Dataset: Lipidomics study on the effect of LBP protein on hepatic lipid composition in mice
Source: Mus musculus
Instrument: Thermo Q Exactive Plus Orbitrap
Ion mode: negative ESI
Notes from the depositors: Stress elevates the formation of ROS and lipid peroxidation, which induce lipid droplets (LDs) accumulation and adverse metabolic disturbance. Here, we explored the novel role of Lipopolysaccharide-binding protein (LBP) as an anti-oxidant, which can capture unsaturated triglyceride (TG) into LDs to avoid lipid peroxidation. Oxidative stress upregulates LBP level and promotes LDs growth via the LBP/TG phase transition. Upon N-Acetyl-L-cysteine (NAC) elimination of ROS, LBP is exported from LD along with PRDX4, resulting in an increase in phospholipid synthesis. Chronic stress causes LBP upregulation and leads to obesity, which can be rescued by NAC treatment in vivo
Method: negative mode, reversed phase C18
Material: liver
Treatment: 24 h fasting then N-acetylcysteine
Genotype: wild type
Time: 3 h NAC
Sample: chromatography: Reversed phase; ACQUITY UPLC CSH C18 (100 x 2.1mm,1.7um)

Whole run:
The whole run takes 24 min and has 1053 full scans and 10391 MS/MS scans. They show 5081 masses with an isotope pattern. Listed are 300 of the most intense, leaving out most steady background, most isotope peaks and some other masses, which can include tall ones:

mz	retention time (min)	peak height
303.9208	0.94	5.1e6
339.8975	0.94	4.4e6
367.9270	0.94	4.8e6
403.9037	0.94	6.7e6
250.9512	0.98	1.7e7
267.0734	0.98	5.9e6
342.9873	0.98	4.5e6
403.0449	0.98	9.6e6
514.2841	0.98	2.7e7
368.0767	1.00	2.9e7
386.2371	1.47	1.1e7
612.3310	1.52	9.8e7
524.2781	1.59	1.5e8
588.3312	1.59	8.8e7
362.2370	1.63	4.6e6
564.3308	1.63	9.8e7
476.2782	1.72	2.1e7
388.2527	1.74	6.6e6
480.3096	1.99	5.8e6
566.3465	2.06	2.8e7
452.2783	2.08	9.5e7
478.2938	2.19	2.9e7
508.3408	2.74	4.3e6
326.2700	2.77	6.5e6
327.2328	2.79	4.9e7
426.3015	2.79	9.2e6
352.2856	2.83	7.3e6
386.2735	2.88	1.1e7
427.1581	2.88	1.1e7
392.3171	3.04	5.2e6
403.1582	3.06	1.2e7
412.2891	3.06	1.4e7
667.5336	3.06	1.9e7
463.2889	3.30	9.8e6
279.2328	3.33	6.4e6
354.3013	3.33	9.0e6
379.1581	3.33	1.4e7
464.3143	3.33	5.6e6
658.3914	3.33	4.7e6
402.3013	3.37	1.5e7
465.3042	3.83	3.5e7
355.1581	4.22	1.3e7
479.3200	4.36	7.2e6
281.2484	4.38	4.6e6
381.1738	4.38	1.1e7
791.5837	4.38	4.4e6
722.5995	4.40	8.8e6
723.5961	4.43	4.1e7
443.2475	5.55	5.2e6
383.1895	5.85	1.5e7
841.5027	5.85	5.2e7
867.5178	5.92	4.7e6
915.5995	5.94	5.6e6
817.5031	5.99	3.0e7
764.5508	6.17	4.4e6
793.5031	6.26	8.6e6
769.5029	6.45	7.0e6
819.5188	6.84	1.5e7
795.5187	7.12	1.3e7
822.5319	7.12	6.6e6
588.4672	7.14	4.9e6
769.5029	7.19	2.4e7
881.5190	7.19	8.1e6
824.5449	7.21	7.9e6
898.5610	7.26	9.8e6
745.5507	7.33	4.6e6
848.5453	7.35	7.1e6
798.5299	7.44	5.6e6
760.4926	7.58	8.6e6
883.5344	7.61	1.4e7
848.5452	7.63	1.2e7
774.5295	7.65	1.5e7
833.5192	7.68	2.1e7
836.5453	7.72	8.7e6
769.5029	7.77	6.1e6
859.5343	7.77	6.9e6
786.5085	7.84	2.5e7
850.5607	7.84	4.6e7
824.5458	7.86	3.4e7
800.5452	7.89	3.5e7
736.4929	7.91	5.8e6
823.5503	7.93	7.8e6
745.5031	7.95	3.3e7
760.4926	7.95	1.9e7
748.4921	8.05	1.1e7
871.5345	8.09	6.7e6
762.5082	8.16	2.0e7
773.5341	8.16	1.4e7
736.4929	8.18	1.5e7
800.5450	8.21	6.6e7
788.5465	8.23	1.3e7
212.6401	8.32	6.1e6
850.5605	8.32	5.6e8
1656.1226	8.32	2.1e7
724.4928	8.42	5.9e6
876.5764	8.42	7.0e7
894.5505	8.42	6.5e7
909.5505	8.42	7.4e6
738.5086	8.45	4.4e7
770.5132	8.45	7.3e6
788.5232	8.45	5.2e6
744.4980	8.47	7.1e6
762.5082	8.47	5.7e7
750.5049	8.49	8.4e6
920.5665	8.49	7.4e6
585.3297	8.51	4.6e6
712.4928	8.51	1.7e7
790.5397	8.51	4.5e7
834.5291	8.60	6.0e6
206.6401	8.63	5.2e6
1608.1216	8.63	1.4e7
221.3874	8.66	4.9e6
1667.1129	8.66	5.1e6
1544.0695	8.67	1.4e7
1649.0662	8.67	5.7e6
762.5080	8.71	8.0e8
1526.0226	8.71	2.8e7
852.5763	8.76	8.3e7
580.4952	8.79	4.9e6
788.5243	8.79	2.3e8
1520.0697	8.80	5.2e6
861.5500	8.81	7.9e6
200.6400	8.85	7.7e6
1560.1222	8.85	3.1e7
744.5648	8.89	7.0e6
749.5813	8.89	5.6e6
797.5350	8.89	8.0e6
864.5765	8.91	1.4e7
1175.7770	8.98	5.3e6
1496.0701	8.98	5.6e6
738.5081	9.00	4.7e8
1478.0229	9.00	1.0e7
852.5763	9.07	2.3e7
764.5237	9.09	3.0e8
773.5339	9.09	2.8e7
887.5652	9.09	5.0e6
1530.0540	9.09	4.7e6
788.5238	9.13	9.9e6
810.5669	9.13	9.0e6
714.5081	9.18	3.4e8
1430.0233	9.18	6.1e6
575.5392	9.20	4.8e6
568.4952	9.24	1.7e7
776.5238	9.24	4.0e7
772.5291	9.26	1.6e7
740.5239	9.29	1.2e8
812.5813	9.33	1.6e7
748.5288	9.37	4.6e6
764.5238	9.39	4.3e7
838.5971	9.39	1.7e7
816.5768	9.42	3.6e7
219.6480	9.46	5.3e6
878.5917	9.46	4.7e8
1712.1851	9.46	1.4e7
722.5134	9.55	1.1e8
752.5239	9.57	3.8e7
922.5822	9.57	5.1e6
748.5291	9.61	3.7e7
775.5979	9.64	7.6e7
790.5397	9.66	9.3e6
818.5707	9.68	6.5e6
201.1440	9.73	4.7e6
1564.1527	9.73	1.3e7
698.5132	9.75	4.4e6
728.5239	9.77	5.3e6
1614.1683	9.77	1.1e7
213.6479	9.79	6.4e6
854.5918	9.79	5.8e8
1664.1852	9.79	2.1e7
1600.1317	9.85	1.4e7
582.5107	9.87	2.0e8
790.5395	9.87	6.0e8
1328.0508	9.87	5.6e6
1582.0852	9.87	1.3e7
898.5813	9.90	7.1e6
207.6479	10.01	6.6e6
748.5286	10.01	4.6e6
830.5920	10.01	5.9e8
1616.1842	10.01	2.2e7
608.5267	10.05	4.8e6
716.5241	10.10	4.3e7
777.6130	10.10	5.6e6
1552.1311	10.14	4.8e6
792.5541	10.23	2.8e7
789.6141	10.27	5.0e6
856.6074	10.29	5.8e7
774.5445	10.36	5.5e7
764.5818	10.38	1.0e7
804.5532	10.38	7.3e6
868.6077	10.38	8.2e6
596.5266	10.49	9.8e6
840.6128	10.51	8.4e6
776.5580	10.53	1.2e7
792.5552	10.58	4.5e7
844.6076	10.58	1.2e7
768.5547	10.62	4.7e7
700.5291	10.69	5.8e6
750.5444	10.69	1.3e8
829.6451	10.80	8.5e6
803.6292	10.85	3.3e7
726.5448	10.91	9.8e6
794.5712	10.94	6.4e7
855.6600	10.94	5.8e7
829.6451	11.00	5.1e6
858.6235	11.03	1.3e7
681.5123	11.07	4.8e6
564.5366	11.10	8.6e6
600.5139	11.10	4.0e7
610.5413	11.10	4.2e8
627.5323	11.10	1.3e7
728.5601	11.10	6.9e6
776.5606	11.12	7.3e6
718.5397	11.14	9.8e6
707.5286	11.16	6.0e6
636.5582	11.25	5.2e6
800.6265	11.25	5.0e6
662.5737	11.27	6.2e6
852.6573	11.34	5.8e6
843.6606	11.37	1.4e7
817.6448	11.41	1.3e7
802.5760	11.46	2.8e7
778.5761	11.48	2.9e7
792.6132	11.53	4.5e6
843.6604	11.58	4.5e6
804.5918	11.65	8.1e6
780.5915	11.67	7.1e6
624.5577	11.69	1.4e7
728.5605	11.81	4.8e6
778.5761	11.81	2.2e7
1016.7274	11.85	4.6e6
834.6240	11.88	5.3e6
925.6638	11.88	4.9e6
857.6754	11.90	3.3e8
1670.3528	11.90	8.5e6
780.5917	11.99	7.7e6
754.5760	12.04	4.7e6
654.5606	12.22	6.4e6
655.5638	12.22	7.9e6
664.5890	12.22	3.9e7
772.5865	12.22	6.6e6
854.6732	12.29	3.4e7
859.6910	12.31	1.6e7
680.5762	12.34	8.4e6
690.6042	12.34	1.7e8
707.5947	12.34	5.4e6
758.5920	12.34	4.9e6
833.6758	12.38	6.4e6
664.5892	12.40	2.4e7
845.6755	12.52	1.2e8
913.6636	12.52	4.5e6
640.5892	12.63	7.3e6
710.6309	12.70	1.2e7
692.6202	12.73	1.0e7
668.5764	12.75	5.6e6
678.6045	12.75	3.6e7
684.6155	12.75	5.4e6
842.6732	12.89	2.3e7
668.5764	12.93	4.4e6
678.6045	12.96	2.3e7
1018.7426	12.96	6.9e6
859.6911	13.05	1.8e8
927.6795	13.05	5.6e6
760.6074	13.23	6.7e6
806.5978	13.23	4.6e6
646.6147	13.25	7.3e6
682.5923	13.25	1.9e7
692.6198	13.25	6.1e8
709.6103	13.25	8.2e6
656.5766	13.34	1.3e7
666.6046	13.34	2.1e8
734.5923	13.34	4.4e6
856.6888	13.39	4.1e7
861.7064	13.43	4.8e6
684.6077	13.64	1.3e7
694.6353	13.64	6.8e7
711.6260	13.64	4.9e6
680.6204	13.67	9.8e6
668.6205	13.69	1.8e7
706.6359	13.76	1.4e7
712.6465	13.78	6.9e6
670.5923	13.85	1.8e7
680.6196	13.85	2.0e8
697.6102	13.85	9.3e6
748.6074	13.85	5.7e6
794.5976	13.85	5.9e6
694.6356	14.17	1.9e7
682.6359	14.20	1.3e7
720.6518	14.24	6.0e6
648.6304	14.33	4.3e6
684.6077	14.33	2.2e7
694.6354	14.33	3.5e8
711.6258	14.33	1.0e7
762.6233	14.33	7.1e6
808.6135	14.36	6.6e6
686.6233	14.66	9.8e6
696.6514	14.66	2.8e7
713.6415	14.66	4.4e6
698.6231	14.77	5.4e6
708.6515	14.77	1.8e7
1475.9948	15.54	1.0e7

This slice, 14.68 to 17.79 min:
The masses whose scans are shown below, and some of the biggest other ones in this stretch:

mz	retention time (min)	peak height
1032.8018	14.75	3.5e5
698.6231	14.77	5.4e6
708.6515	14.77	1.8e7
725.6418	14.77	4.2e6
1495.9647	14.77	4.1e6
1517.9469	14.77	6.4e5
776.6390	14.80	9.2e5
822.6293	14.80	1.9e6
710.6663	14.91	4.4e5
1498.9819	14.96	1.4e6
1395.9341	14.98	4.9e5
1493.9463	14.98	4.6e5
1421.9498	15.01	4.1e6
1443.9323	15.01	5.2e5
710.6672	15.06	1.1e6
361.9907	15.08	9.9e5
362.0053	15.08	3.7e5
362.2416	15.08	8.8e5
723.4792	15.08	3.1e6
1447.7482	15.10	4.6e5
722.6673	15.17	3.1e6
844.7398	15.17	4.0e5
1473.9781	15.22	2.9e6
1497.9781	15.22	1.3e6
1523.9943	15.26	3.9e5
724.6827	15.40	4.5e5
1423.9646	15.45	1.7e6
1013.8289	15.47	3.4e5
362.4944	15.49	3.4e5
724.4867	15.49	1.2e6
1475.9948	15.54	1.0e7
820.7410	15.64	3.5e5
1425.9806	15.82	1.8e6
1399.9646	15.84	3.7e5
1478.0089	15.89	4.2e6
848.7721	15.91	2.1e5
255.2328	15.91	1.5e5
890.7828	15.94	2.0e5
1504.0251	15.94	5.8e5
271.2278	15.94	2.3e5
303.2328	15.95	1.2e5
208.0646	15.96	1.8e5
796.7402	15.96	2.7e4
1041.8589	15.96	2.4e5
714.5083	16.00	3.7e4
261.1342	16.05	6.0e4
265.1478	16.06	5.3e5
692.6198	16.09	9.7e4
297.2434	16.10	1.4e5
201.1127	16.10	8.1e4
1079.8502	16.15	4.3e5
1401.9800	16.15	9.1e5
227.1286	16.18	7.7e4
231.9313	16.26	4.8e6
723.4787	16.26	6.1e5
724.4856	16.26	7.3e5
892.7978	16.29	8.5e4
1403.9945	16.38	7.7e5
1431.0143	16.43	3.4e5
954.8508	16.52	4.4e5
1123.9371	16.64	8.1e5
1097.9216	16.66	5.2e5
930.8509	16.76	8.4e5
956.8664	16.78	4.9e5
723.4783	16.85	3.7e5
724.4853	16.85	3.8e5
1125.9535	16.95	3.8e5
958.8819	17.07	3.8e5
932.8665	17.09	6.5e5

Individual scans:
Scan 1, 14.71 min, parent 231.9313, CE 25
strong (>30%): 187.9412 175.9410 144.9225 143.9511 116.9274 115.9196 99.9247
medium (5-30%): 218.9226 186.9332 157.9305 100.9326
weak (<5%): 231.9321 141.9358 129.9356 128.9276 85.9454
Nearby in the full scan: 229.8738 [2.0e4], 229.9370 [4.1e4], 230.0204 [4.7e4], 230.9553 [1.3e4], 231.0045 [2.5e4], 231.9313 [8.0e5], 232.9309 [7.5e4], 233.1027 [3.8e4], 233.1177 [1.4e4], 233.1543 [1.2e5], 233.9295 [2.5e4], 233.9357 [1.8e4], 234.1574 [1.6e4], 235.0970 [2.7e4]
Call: Likely inorganic or metal-containing ion.

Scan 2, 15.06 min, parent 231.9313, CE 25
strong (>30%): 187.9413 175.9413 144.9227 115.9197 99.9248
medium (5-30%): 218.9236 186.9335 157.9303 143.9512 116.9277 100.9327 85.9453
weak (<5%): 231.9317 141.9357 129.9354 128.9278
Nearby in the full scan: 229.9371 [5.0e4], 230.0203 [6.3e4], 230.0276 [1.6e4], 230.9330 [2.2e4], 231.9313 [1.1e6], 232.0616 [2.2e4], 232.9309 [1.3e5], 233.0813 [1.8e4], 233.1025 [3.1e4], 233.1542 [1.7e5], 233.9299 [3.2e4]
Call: Likely inorganic or metal-containing ion.

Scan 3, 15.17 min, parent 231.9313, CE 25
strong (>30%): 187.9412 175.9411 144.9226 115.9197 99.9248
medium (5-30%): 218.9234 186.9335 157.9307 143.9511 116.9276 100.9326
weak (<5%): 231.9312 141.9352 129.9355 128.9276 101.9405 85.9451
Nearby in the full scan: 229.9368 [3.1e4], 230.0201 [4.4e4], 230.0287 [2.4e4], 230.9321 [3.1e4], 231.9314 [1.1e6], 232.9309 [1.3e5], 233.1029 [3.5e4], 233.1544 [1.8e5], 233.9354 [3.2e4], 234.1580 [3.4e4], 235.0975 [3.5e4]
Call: Likely inorganic or metal-containing ion.

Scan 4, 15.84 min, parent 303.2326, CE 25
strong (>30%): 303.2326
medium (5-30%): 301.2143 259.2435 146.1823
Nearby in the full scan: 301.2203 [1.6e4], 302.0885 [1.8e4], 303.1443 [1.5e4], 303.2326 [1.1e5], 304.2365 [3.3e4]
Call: Tentative composition C20H31O2-. A better scan would help confirm this.

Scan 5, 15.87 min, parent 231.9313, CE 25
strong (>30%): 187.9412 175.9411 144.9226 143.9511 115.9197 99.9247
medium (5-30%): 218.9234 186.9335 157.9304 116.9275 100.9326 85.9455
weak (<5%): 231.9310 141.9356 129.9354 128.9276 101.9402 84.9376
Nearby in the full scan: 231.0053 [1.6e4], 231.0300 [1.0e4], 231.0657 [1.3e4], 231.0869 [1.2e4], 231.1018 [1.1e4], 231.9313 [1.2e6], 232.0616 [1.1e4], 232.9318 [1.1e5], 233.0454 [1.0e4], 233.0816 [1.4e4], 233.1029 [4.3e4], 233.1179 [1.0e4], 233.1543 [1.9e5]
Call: Likely inorganic or metal-containing ion.

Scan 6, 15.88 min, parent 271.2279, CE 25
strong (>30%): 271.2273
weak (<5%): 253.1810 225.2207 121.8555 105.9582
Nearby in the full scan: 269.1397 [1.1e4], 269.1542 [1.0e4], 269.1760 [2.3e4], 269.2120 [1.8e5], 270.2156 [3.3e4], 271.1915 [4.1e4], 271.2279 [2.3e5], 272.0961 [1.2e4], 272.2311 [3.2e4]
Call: Tentative composition C16H31O3-.

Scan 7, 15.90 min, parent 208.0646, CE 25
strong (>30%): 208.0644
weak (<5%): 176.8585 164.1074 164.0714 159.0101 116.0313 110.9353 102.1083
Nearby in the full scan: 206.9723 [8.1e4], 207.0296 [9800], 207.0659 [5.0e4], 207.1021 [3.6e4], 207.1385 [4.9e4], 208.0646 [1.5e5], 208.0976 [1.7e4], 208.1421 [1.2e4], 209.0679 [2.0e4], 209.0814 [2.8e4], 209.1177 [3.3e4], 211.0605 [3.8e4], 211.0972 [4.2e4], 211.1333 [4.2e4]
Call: Tentative composition C7H14NO4S-. A better scan would help confirm this.

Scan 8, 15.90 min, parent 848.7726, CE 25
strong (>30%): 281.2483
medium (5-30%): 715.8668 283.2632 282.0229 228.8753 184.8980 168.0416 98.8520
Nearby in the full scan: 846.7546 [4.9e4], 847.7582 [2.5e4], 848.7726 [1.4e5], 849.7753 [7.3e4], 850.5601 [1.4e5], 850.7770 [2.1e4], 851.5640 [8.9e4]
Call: Tentative composition C53H102NO6-. A better scan would help confirm this.
Peaks: 283.2632 = C18H35O2-; 281.2483 = C18H33O2-

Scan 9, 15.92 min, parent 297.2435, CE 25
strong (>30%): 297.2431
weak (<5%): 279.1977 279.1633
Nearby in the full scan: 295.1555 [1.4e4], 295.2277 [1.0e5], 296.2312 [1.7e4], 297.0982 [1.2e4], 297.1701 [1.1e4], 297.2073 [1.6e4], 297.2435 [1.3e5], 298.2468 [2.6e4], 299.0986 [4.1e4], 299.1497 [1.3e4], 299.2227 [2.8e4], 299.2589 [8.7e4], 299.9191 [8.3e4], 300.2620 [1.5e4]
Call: Tentative composition C18H33O3-. A better scan would help confirm this.

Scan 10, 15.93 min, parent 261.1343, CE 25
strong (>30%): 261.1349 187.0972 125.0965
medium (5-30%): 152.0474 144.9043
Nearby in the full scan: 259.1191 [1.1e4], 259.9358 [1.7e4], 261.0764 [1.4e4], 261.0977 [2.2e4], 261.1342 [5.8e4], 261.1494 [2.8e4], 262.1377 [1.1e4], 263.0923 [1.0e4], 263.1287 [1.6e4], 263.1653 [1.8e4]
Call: Tentative composition C12H21O6-. The spectrum may be mixed.
Peaks: 261.1349 = C12H21O6- precursor; 187.0972 = C9H15O4- loss of C3H6O2; 125.0965 = C8H13O-

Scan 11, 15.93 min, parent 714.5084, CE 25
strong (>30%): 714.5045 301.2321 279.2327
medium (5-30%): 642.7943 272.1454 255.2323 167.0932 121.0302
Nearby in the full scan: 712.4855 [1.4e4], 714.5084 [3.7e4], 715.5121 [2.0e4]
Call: Composition C39H73NO8P-; not identified further. Class: Glycerophospholipids.
Peaks: 714.5045 = C39H73NO8P- precursor; 279.2327 = C18H31O2-; 255.2323 = C16H31O2-; 167.0932 = C6H15O5-; 121.0302 = C7H5O2-

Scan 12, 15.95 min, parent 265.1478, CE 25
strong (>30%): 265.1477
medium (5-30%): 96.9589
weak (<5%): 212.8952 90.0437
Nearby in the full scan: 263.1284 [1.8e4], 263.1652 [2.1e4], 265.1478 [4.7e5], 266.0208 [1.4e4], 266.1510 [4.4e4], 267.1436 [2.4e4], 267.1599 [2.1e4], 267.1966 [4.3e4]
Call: Tentative composition C12H25O4S-.

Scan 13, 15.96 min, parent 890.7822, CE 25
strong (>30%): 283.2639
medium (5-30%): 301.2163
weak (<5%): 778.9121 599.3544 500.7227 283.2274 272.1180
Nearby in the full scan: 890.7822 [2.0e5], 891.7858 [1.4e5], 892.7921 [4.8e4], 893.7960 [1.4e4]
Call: Tentative composition C55H104NO7-.
Peaks: 301.2163 = C20H29O2-; 283.2639 = C18H35O2-

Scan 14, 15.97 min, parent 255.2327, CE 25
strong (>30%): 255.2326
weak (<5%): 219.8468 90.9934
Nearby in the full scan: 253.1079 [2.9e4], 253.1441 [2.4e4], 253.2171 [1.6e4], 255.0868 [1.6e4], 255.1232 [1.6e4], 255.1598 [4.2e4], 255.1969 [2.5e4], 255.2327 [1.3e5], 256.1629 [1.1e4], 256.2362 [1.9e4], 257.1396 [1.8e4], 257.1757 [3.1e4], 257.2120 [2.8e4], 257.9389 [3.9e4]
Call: Composition C16H31O2-; not identified further. A better scan would help confirm this.

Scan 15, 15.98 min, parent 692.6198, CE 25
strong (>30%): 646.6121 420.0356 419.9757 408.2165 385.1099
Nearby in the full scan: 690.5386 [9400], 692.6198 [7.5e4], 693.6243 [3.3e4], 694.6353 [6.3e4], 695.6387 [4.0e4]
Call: Composition C43H82NO5-; not identified further. Some main peaks are unassigned, so the spectrum may be mixed.

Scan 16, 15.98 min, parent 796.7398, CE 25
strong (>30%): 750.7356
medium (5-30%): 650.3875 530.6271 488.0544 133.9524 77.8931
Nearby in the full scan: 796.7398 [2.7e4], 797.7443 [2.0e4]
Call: Composition C49H98NO6-; not identified further.

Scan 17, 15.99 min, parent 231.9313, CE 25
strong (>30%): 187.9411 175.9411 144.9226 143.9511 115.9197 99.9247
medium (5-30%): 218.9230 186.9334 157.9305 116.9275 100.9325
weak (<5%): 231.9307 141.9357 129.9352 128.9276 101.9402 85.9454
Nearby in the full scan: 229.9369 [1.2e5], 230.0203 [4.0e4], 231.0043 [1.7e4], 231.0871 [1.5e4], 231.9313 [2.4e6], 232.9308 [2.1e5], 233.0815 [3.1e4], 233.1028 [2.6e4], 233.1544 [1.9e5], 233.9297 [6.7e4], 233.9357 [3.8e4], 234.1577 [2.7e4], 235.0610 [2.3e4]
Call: Likely inorganic or metal-containing ion.

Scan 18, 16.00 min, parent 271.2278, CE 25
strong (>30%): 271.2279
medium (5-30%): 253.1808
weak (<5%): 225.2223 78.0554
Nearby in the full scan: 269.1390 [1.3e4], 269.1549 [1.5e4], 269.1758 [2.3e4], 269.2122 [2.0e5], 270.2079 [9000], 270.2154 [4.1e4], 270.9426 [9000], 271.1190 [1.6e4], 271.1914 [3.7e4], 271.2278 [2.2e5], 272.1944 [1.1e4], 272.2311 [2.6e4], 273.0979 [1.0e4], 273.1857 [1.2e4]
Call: Composition C16H31O3-; not identified further.

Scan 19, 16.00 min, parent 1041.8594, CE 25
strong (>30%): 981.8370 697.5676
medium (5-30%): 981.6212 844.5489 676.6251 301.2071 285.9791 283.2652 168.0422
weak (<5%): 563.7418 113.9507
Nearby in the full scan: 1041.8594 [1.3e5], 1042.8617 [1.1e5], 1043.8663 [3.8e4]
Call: Tentative composition C60H118N2O9P-.
Peaks: 981.8370 = C58H114N2O7P- loss of C2H4O2; 676.6251 = C43H82NO4-; 168.0422 = C4H11NO4P-
Ranked candidates for C59H117N2O7P [M+HCOO]-: CCCCCCCCCCCCCC=CC(OC(=O)CCCCCCCCCCCCCCCCC)C(COP(=O)([O-])OCC[N+](C)(C)C)NC(=O)CCCCCCCCCCCCCCCCC, p=0.08; CCCCCCCCCCCC=CC(OC(=O)CCCCCCCCCCCCCCCCC)C(COP(=O)([O-])OCC[N+](C)(C)C)NC(=O)CCCCCCCCCCCCCCCCCCC, p=0.05; none of these, p=0.87

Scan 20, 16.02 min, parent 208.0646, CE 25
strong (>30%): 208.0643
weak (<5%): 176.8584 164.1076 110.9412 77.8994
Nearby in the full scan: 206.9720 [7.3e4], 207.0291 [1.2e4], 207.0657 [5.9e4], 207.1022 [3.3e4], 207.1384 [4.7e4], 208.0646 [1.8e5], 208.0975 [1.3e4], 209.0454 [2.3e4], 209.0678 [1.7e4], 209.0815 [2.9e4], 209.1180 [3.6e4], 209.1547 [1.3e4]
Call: Tentative composition C7H14NO4S-. A better scan would help confirm this.

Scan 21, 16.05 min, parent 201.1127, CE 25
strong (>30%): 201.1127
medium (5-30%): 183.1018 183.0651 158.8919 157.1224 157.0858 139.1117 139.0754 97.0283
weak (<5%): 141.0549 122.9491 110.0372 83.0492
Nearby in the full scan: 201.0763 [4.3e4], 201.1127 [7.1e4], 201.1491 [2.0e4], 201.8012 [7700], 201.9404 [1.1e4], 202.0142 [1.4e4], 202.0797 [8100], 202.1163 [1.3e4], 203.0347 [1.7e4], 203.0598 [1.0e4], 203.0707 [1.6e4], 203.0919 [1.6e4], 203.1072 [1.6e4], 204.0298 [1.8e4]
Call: Precursor loses H2O to 183.1018, CO2 to 157.1224.

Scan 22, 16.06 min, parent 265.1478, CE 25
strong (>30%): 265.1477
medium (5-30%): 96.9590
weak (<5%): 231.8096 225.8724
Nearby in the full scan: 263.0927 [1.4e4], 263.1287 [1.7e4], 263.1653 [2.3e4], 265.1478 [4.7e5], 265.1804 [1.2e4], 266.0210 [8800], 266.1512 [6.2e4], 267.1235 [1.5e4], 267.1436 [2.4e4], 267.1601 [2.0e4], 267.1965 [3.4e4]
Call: Tentative composition C12H25O4S-.
Peaks: 265.1477 = C12H25O4S- precursor; 96.9590 = HO4S-

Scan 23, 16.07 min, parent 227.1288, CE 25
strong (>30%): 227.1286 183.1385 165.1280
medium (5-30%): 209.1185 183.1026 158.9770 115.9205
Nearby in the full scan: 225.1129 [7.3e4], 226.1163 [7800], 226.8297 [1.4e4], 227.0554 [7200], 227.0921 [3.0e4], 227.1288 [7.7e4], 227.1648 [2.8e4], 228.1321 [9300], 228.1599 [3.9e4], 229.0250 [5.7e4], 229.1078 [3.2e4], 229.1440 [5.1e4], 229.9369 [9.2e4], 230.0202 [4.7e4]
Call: Tentatively the lipid FA 12:2;O2 (C12H20O4, [M-H]-). The spectrum may be mixed.
Peaks: 227.1286 = C12H19O4- precursor; 209.1185 = C12H17O3- loss of H2O; 183.1385 = C11H19O2- loss of CO2; 183.1026 = C10H15O3- loss of C2H4O; 165.1280 = C11H17O- loss of CH2O3

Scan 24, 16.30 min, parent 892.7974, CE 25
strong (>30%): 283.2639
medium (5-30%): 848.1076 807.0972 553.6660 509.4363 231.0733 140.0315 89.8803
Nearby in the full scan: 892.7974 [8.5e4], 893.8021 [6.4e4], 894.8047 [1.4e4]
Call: Tentative composition C55H106NO7-.
Peaks: 283.2639 = C18H35O2-

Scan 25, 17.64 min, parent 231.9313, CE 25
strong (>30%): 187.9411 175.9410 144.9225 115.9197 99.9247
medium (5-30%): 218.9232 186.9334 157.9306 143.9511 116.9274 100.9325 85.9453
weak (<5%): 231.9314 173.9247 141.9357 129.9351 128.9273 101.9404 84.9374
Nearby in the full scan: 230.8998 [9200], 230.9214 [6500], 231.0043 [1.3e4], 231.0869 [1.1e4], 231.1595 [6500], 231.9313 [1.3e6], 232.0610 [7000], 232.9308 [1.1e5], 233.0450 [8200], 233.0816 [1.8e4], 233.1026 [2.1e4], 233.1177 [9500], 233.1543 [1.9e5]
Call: Likely inorganic or metal-containing ion.

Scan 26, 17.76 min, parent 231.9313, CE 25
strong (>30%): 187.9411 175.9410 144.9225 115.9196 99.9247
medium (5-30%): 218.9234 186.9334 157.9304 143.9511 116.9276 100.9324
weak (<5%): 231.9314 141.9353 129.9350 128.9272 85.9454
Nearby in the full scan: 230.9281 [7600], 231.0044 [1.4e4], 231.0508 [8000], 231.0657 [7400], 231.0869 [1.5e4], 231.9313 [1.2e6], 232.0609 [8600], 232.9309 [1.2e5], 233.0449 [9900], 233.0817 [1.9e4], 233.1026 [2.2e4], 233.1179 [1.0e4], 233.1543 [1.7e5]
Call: Likely inorganic or metal-containing ion.

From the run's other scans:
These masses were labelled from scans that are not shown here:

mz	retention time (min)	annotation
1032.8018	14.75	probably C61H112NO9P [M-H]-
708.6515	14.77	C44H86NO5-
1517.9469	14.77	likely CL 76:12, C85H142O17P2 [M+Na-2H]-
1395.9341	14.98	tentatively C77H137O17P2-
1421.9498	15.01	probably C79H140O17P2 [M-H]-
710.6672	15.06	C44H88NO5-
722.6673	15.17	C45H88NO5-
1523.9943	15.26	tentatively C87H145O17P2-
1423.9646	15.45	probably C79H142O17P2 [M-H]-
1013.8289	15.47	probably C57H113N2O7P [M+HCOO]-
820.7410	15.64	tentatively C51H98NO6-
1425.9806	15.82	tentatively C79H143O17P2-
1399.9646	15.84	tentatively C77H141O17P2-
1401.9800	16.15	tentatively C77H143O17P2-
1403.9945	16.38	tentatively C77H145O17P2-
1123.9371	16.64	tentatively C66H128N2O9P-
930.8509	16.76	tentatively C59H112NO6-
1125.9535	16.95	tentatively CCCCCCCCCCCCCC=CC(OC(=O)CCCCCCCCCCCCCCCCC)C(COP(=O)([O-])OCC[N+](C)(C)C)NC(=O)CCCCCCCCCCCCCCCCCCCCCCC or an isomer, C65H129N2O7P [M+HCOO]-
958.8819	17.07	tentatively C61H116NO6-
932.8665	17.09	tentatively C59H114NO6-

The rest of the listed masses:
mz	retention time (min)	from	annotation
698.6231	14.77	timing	probably [M+Cl]- of the molecule that gives 708.6515 (C43H85NO3)
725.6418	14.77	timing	probably [M+NO3]- of the molecule that gives 708.6515 (C43H85NO3)
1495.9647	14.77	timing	probably [M-H]- of the molecule that gives 1517.9469 (likely CL 76:12)
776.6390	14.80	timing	probably [M+HCOO+HCOONa]- of the molecule that gives 708.6515 (C43H85NO3)
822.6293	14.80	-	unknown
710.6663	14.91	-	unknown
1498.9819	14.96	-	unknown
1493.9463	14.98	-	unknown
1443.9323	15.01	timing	probably [M+Na-2H]- of the molecule that gives 1421.9498 (C79H140O17P2)
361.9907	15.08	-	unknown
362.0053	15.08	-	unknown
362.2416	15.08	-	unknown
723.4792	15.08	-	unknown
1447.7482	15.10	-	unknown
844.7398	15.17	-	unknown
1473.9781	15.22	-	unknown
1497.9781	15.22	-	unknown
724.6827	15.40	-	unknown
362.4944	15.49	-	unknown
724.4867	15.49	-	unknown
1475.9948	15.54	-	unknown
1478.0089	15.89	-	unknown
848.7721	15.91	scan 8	tentatively C53H102NO6-
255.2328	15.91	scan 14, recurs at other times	probably C16H31O2- (perhaps background, or a peak's tail)
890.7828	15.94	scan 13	tentatively C55H104NO7-
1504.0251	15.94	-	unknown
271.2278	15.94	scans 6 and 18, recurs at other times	tentatively C16H31O3- (perhaps background, or a peak's tail)
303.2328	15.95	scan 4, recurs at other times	tentatively C20H31O2- (perhaps background, or a peak's tail)
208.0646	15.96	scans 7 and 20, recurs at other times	tentatively C7H14NO4S- (perhaps background, or a peak's tail)
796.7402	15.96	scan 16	probably C49H98NO6-
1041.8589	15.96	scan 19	tentatively C60H118N2O9P-
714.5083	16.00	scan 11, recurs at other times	C39H73NO8P- (perhaps background, or a peak's tail)
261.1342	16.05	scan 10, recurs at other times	tentatively C12H21O6- (the spectrum may be mixed) (perhaps background, or a peak's tail)
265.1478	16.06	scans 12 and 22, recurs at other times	tentatively C12H25O4S- (perhaps background, or a peak's tail)
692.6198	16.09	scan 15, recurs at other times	probably C43H82NO5- (the spectrum may be mixed) (perhaps background, or a peak's tail)
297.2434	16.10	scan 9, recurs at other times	tentatively C18H33O3- (perhaps background, or a peak's tail)
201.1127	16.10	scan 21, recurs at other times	unknown (perhaps background, or a peak's tail)
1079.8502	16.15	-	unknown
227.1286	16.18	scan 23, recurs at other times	tentatively FA 12:2;O2, C12H20O4 [M-H]- (the spectrum may be mixed) (perhaps background, or a peak's tail)
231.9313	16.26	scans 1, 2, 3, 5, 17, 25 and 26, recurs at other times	probably an inorganic or metal-containing ion (perhaps background, or a peak's tail)
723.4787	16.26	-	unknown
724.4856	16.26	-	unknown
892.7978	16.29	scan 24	tentatively C55H106NO7-
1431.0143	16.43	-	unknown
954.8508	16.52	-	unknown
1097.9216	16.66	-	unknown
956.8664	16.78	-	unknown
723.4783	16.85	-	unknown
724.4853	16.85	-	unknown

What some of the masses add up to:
- At 14.77 min, 2 masses probably come from one molecule, likely CL 76:12 (C85H142O17P2): 1517.9469 [M+Na-2H]- and 1495.9647 [M-H]-.
- At 14.77 min, 4 masses probably come from one molecule, C43H85NO3: 708.6515 [M+HCOO]-, 698.6231 [M+Cl]-, 725.6418 [M+NO3]- and 776.6390 [M+HCOO+HCOONa]-.
- At 15.01 min, 2 masses probably come from one molecule, C79H140O17P2: 1421.9498 [M-H]- and 1443.9323 [M+Na-2H]-.